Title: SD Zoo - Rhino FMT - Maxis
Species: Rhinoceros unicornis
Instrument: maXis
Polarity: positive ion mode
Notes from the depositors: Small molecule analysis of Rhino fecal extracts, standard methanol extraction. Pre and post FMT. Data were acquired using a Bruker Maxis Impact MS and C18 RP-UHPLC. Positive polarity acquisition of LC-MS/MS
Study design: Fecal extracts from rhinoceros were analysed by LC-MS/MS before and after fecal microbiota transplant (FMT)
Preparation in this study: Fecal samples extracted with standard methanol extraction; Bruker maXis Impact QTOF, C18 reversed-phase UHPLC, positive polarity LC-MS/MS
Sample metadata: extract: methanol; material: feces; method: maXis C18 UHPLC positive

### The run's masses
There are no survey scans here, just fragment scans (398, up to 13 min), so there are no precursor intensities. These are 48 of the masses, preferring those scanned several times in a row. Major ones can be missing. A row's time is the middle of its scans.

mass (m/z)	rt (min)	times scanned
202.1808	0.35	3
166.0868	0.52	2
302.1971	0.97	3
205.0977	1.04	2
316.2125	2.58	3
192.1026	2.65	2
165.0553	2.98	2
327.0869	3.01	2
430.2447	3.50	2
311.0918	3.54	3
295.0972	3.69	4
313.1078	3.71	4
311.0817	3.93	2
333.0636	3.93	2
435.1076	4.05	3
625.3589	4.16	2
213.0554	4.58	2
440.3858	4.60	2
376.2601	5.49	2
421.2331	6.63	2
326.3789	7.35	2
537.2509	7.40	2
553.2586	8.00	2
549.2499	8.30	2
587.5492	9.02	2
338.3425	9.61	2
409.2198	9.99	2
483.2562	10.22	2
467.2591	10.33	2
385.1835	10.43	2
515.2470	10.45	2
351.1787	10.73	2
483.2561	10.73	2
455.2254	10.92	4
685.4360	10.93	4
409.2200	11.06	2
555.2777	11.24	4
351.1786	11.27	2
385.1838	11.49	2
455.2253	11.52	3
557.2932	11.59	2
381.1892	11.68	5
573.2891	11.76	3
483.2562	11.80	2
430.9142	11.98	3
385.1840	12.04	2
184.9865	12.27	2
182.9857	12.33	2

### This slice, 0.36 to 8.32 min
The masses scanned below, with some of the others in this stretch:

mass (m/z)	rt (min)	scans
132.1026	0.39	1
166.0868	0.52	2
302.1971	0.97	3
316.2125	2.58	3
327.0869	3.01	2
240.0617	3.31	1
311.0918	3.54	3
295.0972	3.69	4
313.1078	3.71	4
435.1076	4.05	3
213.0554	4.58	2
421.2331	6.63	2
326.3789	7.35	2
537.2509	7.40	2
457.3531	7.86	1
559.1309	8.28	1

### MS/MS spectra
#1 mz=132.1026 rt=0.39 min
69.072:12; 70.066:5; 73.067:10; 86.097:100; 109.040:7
Tentatively Leucine, CC(C)CC(N)C(=O)O or a related isomer (C6H13NO2, [M+H]+). Estimated probability 0.51. Likely class: Carboxylic acids and derivatives.
Peak assignments: 70.066 = C4H8N+ loss of C2H6O2 | 86.097 = C5H12N+ loss of CH2O2

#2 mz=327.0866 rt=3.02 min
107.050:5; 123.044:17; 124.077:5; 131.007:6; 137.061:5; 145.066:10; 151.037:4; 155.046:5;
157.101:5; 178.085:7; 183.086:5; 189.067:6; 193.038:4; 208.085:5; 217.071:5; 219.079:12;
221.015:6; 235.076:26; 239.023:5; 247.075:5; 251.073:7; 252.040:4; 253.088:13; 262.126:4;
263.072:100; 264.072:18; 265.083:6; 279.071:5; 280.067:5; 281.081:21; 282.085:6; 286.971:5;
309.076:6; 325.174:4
C18H15O6+; most likely C18H14O6 as [M+H]+. No structure assigned. Estimated probability 0.81.
Peak assignments: 107.050 = C7H7O+ | 145.066 = C10H9O+ loss of C8H6O5 | 235.076 = C16H11O2+ loss of C2H4O4 | 247.075 = C17H11O2+ loss of CH4O4 | 251.073 = C16H11O3+ loss of C2H4O3 | 253.088 = C16H13O3+ loss of C2H2O3 | 263.072 = C17H11O3+ loss of CH2O2 + H2O | 281.081 = C17H13O4+ loss of CH2O2 | 309.076 = C18H13O5+ loss of H2O

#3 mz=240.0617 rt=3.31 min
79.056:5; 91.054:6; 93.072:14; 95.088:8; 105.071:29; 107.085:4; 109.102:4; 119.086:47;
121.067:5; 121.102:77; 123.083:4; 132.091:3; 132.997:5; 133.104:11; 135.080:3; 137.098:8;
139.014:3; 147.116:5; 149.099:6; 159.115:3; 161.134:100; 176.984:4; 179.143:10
Small ions: 105.071 C8H9+. Formula: undetermined. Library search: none.

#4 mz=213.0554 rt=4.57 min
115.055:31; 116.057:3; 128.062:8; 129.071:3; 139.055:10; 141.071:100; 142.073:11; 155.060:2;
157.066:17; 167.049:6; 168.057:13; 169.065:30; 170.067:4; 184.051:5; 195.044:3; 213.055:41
[M+H]+ of C13H8O3, probably urolithin B, O=c1oc2cc(O)ccc2c2ccccc12. Estimated probability 0.84. Likely class: Coumarins and derivatives.
Peak assignments: 115.055 = C9H7+ loss of C4H2O3 | 139.055 = C11H7+ loss of C2H2O3 | 141.071 = C11H9+ loss of C2O3 | 157.066 = C11H9O+ loss of C2O2 | 167.049 = C12H7O+ loss of CH2O2 | 169.065 = C12H9O+ loss of CO2 | 213.055 = precursor
Structure candidates for C13H8O3 [M+H]+, most likely first: urolithin B, O=c1oc2cc(O)ccc2c2ccccc12: 0.84 | 4-hydroxybenzo[c]chromen-6-one, O=c1oc2c(O)cccc2c2ccccc12: 0.04 | other: 0.12

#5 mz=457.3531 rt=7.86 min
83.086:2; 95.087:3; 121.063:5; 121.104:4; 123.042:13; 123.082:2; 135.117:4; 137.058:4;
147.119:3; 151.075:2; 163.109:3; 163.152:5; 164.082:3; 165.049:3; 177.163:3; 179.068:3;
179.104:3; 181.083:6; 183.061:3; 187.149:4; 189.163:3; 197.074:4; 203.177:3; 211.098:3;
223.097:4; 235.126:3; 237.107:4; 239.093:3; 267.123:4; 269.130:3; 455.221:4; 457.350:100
Small ions: 95.087 C7H11+, 83.086 C6H11+. Formula: undetermined. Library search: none.

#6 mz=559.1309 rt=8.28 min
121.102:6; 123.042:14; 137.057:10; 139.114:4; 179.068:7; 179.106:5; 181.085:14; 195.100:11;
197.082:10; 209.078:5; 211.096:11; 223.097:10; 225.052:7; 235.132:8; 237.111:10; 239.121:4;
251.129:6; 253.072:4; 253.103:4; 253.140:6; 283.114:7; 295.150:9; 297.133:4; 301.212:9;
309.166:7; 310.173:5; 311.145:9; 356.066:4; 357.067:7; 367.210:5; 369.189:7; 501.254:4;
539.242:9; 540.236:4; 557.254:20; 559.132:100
Small ions: 139.114 C9H15O+, 121.102 C9H13+. Formula: undetermined. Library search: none.

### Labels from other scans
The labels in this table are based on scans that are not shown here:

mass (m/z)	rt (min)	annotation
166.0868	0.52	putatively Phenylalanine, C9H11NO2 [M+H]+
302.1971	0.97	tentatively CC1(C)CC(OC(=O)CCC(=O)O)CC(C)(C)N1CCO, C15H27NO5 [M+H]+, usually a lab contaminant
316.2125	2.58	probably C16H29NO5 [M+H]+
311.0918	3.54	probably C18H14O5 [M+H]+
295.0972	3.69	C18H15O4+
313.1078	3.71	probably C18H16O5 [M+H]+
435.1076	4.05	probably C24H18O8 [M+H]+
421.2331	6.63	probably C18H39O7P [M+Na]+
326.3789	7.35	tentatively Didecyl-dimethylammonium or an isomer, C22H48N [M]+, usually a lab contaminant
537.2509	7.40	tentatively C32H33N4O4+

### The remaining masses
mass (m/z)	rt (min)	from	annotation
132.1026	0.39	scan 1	tentatively Leucine or an isomer, C6H13NO2 [M+H]+
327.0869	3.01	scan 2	probably C18H14O6 [M+H]+
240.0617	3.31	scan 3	not assigned
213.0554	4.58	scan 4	likely urolithin B, C13H8O3 [M+H]+
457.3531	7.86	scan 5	not assigned
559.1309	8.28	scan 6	not assigned